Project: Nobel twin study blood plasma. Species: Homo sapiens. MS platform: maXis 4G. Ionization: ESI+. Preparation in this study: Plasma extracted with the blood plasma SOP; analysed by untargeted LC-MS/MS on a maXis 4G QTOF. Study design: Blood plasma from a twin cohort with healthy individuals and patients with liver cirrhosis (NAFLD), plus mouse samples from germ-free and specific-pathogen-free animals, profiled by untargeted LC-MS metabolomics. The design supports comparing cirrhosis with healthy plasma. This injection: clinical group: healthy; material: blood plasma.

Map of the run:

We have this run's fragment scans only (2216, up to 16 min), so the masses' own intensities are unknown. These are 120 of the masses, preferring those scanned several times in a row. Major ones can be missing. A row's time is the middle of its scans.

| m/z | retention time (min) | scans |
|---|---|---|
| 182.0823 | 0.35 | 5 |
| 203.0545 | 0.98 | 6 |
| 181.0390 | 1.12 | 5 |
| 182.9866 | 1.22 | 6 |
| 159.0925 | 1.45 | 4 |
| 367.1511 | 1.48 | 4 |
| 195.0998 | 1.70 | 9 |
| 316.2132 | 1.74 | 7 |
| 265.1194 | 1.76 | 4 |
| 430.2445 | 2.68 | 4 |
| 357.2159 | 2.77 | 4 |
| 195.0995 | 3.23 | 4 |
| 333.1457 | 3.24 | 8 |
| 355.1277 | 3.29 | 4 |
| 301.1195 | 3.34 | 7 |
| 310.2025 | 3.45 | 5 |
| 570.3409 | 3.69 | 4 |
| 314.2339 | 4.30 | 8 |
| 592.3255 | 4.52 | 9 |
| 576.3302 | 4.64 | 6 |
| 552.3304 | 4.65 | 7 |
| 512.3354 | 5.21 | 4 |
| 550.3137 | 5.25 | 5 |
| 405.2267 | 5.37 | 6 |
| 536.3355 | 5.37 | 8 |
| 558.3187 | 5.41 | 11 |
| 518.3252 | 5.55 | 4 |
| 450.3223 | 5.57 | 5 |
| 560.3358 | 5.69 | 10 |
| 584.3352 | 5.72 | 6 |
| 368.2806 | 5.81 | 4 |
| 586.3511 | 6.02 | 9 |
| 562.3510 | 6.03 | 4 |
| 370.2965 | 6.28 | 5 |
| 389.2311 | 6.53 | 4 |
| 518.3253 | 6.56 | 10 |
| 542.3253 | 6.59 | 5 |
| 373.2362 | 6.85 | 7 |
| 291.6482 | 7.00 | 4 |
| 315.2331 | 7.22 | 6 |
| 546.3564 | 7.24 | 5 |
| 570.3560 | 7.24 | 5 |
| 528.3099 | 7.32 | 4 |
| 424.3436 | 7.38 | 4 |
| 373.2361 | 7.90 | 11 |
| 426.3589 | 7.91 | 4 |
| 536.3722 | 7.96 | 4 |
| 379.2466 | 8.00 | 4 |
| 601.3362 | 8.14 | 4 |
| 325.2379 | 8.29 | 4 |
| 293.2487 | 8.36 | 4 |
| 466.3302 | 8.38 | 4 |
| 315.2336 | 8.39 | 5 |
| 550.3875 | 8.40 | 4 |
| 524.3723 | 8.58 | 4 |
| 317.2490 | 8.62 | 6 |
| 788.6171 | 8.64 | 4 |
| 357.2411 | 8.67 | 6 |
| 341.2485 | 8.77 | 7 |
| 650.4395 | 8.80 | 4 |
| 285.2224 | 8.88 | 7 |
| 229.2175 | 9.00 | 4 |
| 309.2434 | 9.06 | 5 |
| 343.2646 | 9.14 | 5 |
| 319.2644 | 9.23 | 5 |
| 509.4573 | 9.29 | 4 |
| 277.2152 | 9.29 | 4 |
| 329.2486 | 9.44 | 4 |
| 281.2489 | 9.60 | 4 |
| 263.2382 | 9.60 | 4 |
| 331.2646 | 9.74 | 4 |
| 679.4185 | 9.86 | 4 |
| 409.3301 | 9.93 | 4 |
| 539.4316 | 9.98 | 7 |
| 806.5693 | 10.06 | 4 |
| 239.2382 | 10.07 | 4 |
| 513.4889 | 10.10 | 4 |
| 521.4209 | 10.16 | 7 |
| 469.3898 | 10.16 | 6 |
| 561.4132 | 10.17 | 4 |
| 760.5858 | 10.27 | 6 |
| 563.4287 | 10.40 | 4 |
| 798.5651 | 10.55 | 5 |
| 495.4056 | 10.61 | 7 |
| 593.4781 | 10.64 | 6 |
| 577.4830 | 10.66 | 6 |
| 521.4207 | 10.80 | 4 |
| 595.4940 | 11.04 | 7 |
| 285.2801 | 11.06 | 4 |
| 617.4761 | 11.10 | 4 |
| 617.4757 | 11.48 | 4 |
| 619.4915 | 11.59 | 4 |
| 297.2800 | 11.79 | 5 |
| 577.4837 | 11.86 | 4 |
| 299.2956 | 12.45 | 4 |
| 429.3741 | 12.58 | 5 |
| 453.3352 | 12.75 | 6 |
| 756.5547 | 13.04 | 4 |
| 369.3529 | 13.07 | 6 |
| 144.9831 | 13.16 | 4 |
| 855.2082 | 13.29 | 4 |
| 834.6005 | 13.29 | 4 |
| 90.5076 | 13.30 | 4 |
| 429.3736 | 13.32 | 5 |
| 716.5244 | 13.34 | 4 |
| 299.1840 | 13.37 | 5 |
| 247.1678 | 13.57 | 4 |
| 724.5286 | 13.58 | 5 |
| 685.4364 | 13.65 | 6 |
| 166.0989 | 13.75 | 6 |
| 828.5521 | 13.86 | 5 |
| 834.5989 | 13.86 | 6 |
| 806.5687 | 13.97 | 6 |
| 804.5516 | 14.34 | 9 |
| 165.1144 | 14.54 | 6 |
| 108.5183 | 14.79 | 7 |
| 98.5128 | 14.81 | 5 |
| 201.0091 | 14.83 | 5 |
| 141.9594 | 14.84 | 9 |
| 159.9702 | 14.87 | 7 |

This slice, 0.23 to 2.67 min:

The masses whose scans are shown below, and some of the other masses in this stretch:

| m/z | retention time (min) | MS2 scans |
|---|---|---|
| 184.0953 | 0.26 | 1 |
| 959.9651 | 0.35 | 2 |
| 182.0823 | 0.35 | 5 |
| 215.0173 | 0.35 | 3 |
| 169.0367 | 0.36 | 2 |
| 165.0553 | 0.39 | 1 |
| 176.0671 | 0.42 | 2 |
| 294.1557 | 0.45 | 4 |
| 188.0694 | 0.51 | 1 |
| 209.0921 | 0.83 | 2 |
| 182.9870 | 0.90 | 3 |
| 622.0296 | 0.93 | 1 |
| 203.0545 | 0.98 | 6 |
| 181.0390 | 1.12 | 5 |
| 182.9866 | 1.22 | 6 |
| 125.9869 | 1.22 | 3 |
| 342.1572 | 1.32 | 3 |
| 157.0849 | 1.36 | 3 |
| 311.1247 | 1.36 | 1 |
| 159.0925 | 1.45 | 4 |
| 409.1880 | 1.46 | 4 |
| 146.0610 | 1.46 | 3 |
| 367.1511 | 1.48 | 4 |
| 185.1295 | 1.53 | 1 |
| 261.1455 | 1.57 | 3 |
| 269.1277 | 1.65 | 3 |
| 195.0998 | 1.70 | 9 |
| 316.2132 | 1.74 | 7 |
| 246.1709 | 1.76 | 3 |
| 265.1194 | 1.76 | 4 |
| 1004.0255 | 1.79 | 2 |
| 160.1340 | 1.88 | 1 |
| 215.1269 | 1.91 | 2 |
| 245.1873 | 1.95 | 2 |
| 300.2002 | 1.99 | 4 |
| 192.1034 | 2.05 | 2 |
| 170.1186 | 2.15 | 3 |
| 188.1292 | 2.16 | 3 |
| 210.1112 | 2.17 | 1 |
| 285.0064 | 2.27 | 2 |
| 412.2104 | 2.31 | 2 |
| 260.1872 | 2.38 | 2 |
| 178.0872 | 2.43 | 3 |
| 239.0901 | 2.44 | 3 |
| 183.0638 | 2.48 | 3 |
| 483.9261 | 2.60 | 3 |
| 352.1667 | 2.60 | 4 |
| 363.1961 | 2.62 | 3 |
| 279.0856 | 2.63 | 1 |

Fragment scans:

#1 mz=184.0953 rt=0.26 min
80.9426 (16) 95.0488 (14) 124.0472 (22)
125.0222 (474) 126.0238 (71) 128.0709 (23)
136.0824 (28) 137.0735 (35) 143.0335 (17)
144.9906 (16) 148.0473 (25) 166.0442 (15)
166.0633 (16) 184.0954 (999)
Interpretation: [M+Na]+ of C7H15NO3; best candidate, uncertain: Carnitine, C[N+](C)(C)CC(O)CC(=O)O. This scan alone may not settle the call. Estimated probability 0.60.
Possible structures for C7H16NO3 [M+Na]+ (probability):
Carnitine, C[N+](C)(C)CC(O)CC(=O)O: 0.60
none of these: 0.40
Peaks:
125.0222 C4H6NaO3+ (C3H9N lost)
128.0709 C6H10NO2+
184.0954 precursor

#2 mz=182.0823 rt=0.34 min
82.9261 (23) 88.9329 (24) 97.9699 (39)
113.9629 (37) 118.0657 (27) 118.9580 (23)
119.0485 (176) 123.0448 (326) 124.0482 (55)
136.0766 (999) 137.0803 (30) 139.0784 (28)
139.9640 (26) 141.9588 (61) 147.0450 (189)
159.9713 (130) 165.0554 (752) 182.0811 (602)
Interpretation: Level 2: Tyrosine | C9H11NO3 | [M+H]+ | NC(Cc1ccc(O)cc1)C(=O)O.
Peaks:
119.0485 C8H7O+ (CH5NO2 lost)
123.0448 C7H7O2+ (C2H5NO lost)
136.0766 C8H10NO+ (CH2O2 lost)
147.0450 C9H7O2+ (H2O + NH3 lost)
165.0554 C9H9O3+ (NH3 lost)
182.0811 precursor

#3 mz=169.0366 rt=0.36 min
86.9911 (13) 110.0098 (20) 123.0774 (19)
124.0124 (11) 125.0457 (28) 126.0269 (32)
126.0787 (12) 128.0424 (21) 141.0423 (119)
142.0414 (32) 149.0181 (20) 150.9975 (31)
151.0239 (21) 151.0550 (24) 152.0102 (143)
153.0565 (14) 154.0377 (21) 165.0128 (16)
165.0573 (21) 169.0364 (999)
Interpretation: [M+H]+ of C5H4N4O3, probably Uric acid, O=c1[nH]c(=O)c2[nH]c(O)nc2[nH]1. Estimated probability 0.71.
Possible structures for C5H4N4O3 [M+H]+ (probability):
Uric acid, O=c1[nH]c(=O)c2[nH]c(O)nc2[nH]1: 0.71
7-hydroxy-3H-purine-2,6-dione, O=c1[nH]c(=O)c2c(ncn2O)[nH]1: 0.06
2,4-dihydro-1H-pyrazolo[4,3-d]pyrimidine-3,5,7-trione, O=c1[nH]c(=O)c2[nH][nH]c(=O)c2[nH]1: 0.04
none of these: 0.19
Peaks:
125.0457 C4H5N4O+ (CO2 lost)
141.0423 C4H5N4O2+ (CO lost)
169.0364 precursor

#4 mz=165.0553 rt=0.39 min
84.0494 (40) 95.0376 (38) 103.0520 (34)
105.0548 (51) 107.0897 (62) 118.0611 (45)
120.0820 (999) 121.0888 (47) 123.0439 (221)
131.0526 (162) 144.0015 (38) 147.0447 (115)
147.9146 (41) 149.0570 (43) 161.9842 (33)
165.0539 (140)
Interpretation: Elutes with scan 2, and together they fit one molecule, C9H11NO3, as [M+H]+ there and [M+H-NH3]+ here. Going by this scan only: Precursor loses H2O to 147.0447, C2H2O to 123.0439. No formula scored well. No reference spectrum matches.

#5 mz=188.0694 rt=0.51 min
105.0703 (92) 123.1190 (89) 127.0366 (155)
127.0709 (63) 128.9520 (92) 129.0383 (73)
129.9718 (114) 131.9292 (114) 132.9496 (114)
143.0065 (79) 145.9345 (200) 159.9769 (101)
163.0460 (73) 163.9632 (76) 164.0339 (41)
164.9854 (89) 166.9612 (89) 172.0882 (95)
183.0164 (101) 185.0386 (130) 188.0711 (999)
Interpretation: Ion formula probably C11H10NO2+. This scan alone may not settle the call.

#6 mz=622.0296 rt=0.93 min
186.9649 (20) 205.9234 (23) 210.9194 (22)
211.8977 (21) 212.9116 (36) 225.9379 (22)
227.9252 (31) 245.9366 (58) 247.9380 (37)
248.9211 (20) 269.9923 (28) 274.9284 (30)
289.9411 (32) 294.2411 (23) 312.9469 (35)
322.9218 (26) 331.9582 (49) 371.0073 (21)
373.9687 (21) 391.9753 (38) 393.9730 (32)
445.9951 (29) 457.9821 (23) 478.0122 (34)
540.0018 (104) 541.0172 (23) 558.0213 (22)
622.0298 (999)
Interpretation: Precursor loses C6H8O6 to 445.9951. No formula scored well. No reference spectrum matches.

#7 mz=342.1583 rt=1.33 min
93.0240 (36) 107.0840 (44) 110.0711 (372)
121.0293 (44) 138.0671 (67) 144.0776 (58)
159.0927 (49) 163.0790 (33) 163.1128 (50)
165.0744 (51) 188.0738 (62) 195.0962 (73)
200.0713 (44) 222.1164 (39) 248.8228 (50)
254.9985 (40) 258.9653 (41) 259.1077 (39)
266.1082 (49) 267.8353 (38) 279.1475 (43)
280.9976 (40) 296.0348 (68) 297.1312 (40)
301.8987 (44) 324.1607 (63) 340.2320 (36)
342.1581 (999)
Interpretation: Ion formula C17H20N5O3+; adduct and structure open. This scan alone may not settle the call. Estimated probability 0.96.
Peaks:
110.0711 C5H8N3+
121.0293 C7H5O2+
138.0671 C6H8N3O+
144.0776 C5H10N3O2+
159.0927 C10H11N2+
163.1128 C11H15O+
200.0713 C12H10NO2+
259.1077 C14H15N2O3+ (C3H5N3 lost)
342.1581 precursor

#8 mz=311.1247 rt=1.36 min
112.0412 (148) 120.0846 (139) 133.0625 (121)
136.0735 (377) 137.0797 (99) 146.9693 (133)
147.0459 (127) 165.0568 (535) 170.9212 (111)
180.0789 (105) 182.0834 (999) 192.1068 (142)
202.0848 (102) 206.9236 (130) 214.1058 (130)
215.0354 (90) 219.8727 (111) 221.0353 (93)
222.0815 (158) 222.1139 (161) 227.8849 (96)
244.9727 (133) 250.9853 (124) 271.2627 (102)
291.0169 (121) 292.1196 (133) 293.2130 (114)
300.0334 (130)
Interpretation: Tentatively Glutamyltyrosine, NC(CCC(=O)NC(Cc1ccc(O)cc1)C(=O)O)C(=O)O or a related isomer (C14H18N2O6, [M+H]+). Estimated probability 0.65.
Possible structures for C14H18N2O6 [M+H]+ (probability):
Glutamyltyrosine, NC(CCC(=O)NC(Cc1ccc(O)cc1)C(=O)O)C(=O)O: 0.35
alpha-Glutamyl-Tyrosine, NC(CCC(=O)O)C(=O)NC(Cc1ccc(O)cc1)C(=O)O: 0.11
none of these: 0.54
Peaks:
133.0625 C4H9N2O3+
147.0459 C9H7O2+
182.0834 C9H12NO3+
215.0354 C12H7O4+
222.1139 C12H16NO3+ (C2H3NO3 lost)

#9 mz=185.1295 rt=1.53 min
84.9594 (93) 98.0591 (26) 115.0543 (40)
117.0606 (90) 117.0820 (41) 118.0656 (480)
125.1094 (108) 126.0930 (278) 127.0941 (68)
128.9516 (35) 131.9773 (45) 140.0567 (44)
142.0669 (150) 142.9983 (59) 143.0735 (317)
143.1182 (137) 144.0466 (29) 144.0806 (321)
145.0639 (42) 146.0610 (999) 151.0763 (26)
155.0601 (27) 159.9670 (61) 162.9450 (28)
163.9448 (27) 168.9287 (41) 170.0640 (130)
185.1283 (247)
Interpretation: Ion formula C9H17N2O2+; adduct and structure open. Much of the strong signal is not assigned to this ion.

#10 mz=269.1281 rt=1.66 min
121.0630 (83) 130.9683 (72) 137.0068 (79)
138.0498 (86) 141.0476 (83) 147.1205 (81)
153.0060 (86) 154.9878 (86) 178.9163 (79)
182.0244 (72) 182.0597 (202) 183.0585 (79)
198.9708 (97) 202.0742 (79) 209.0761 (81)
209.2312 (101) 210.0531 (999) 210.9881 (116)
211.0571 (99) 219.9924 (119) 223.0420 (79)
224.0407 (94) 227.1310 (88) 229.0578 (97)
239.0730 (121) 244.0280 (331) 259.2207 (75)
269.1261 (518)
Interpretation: C14H18N2NaO2+; most likely C14H18N2O2 as [M+Na]+. No structure assigned. This ion alone may not settle the call. Estimated probability 0.83.
Peaks:
121.0630 C6H10NaO+
210.0531 C11H9NNaO2+ (C3H9N lost)
269.1261 precursor

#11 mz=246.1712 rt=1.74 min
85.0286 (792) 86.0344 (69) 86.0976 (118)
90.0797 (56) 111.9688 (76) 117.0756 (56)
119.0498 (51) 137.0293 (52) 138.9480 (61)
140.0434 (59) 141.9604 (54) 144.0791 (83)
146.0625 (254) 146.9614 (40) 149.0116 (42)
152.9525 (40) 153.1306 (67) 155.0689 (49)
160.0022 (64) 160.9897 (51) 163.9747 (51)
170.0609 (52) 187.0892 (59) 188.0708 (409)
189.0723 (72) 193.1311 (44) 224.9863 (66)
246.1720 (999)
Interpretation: Ion formula probably C12H24NO4+. Estimated probability 0.68.
Peaks:
85.0286 C4H5O2+
86.0976 C5H12N+
119.0498 C8H7O+
246.1720 precursor

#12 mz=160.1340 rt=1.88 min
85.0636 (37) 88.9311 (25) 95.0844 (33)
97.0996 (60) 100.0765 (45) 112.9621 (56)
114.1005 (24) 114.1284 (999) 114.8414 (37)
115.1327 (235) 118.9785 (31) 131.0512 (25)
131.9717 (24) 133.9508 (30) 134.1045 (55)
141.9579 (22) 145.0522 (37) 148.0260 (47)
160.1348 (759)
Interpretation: Ion formula C8H18NO2+; adduct and structure open. This scan alone may not settle the call. Estimated probability 0.97.
Peaks:
100.0765 C5H10NO+ (C3H8O lost)
114.1284 C7H16N+ (CH2O2 lost)
160.1348 precursor

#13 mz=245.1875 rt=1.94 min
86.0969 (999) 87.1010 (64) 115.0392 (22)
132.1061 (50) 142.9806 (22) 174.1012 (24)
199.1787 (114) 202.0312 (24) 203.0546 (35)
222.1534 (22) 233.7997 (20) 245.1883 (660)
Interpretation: Tentatively Leucylleucine, CC(C)CC(N)C(=O)NC(CC(C)C)C(=O)O or a related isomer (C12H24N2O3, [M+H]+). Estimated probability 0.52. Class: Carboxylic acids and derivatives. This scan alone may not settle the call.
Possible structures for C12H24N2O3 [M+H]+ (probability):
Leucylleucine, CC(C)CC(N)C(=O)NC(CC(C)C)C(=O)O: 0.24
H-Leu-Ile-OH, CCC(C)C(NC(=O)C(N)CC(C)C)C(=O)O: 0.09
H-Ile-Leu-OH, CCC(C)C(N)C(=O)NC(CC(C)C)C(=O)O: 0.04
none of these: 0.63
Peaks:
86.0969 C5H12N+
245.1883 precursor

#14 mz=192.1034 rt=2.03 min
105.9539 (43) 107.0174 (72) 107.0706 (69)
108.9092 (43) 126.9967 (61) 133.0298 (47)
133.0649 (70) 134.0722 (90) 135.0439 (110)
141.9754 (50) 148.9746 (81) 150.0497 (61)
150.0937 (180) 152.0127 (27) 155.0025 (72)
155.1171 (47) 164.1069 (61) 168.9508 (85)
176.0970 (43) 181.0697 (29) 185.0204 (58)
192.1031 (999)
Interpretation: Ion formula C11H14NO2+; adduct and structure open. This scan alone may not settle the call.

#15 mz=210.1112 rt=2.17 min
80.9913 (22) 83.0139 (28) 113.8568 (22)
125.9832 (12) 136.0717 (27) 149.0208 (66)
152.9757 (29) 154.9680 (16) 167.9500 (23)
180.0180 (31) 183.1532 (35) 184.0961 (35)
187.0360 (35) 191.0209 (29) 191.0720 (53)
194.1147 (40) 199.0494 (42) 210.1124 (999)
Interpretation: Ion formula probably C9H17NNaO3+. This scan alone may not settle the call.

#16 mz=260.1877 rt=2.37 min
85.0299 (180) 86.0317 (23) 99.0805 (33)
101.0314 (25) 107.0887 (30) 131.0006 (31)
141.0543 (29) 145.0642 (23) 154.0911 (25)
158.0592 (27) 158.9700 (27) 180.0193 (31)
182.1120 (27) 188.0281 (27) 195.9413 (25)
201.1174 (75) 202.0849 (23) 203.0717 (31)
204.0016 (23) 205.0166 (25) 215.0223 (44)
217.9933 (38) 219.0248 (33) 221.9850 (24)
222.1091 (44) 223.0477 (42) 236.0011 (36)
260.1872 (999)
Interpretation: Ion formula C13H26NO4+; adduct and structure open. This scan alone may not settle the call.

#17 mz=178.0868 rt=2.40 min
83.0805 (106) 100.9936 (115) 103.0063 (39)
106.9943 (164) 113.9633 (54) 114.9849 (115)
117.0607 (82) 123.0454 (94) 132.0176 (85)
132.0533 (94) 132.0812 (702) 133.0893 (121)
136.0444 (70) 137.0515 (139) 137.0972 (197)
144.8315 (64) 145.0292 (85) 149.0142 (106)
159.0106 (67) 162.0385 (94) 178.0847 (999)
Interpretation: Precursor loses CH2O2 to 132.0812. Ranked ion formulas (unconfirmed): C10H12NO2+, score 0.55. Top candidate: [M+H]+ of C10H11NO2. Assuming C10H12NO2+: peaks explained: 132.0812 C9H10N+, 123.0454 C7H7O2+. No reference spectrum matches.

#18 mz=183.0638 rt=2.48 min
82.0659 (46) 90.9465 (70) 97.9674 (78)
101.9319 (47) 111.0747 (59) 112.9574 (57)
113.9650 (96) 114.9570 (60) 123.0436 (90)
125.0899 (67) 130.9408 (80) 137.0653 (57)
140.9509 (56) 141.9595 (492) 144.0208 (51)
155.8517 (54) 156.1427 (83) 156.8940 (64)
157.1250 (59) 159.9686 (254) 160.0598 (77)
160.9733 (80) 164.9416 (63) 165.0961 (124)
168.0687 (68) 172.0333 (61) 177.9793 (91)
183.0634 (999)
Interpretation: Reads as inorganic or metal-containing ion. This scan alone may not settle the call. Estimated probability 0.78.

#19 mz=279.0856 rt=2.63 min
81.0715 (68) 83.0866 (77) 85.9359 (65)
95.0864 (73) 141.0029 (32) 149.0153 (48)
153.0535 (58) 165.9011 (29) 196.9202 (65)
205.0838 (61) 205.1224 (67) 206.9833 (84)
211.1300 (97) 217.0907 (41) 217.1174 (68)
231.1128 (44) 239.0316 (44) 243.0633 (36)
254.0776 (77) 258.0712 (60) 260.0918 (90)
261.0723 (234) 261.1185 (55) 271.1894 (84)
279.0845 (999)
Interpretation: Ion formula probably C12H16NaO6+. This scan alone may not settle the call.

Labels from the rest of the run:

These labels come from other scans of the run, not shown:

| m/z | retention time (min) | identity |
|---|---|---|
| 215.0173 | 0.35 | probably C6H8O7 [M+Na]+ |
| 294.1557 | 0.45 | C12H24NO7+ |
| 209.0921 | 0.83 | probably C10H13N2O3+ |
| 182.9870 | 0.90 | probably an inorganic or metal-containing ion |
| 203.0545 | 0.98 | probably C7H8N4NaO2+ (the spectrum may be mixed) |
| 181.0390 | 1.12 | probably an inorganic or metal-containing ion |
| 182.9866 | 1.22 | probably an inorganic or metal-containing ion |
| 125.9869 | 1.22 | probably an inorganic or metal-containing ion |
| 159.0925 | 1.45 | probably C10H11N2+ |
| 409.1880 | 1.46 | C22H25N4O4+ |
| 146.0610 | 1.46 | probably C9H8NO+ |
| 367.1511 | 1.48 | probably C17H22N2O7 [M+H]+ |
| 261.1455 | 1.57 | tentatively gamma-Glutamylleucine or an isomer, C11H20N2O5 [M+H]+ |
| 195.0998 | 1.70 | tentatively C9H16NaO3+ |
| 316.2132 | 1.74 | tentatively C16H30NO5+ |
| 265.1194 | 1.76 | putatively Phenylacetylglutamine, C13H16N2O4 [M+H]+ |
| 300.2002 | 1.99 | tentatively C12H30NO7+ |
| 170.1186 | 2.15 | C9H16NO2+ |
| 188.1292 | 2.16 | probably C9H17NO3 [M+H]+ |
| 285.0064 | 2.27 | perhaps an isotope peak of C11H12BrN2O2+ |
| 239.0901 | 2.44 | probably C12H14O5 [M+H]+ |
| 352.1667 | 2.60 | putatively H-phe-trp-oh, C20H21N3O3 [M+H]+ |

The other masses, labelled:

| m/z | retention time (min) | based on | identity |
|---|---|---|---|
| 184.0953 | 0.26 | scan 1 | tentatively Carnitine, C7H15NO3 [M+Na]+ |
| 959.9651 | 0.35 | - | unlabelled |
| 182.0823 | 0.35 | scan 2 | putatively Tyrosine, C9H11NO3 [M+H]+ |
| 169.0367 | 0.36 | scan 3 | likely Uric acid, C5H4N4O3 [M+H]+ |
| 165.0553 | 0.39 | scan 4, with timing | probably [M+H-NH3]+ of the molecule that gives 182.0823 (putatively Tyrosine) |
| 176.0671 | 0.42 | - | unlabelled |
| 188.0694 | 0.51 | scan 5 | tentatively C11H10NO2+ |
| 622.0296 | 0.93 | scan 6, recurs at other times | unlabelled (perhaps background, or a peak's tail) |
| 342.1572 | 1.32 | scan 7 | probably C17H20N5O3+ |
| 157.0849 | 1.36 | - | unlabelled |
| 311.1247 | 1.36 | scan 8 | tentatively Glutamyltyrosine or an isomer, C14H18N2O6 [M+H]+ |
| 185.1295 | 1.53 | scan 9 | probably C9H17N2O2+ (the spectrum may be mixed) |
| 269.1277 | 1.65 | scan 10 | probably C14H18N2O2 [M+Na]+ |
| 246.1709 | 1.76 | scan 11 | tentatively C12H24NO4+ |
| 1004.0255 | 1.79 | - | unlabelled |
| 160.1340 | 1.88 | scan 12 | probably C8H18NO2+ |
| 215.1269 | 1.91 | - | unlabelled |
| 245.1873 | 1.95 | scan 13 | tentatively Leucylleucine or an isomer, C12H24N2O3 [M+H]+ |
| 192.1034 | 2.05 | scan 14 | probably C11H14NO2+ |
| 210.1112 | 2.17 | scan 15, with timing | probably [M+Na]+ of the molecule that gives 188.1292 (C9H17NO3) |
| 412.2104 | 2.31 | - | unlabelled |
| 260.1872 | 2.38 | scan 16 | probably C13H26NO4+ |
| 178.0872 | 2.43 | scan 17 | unlabelled |
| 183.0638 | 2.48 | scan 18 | probably an inorganic or metal-containing ion |
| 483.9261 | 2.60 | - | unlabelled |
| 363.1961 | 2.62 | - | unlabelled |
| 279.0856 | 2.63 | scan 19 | tentatively C12H16NaO6+ |

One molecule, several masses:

- At 0.35 min, 2 masses probably come from one molecule, putatively Tyrosine (C9H11NO3): 182.0823 [M+H]+ and 165.0553 [M+H-NH3]+.
- At 2.16 min, 2 masses probably come from one molecule, C9H17NO3: 188.1292 [M+H]+ and 210.1112 [M+Na]+.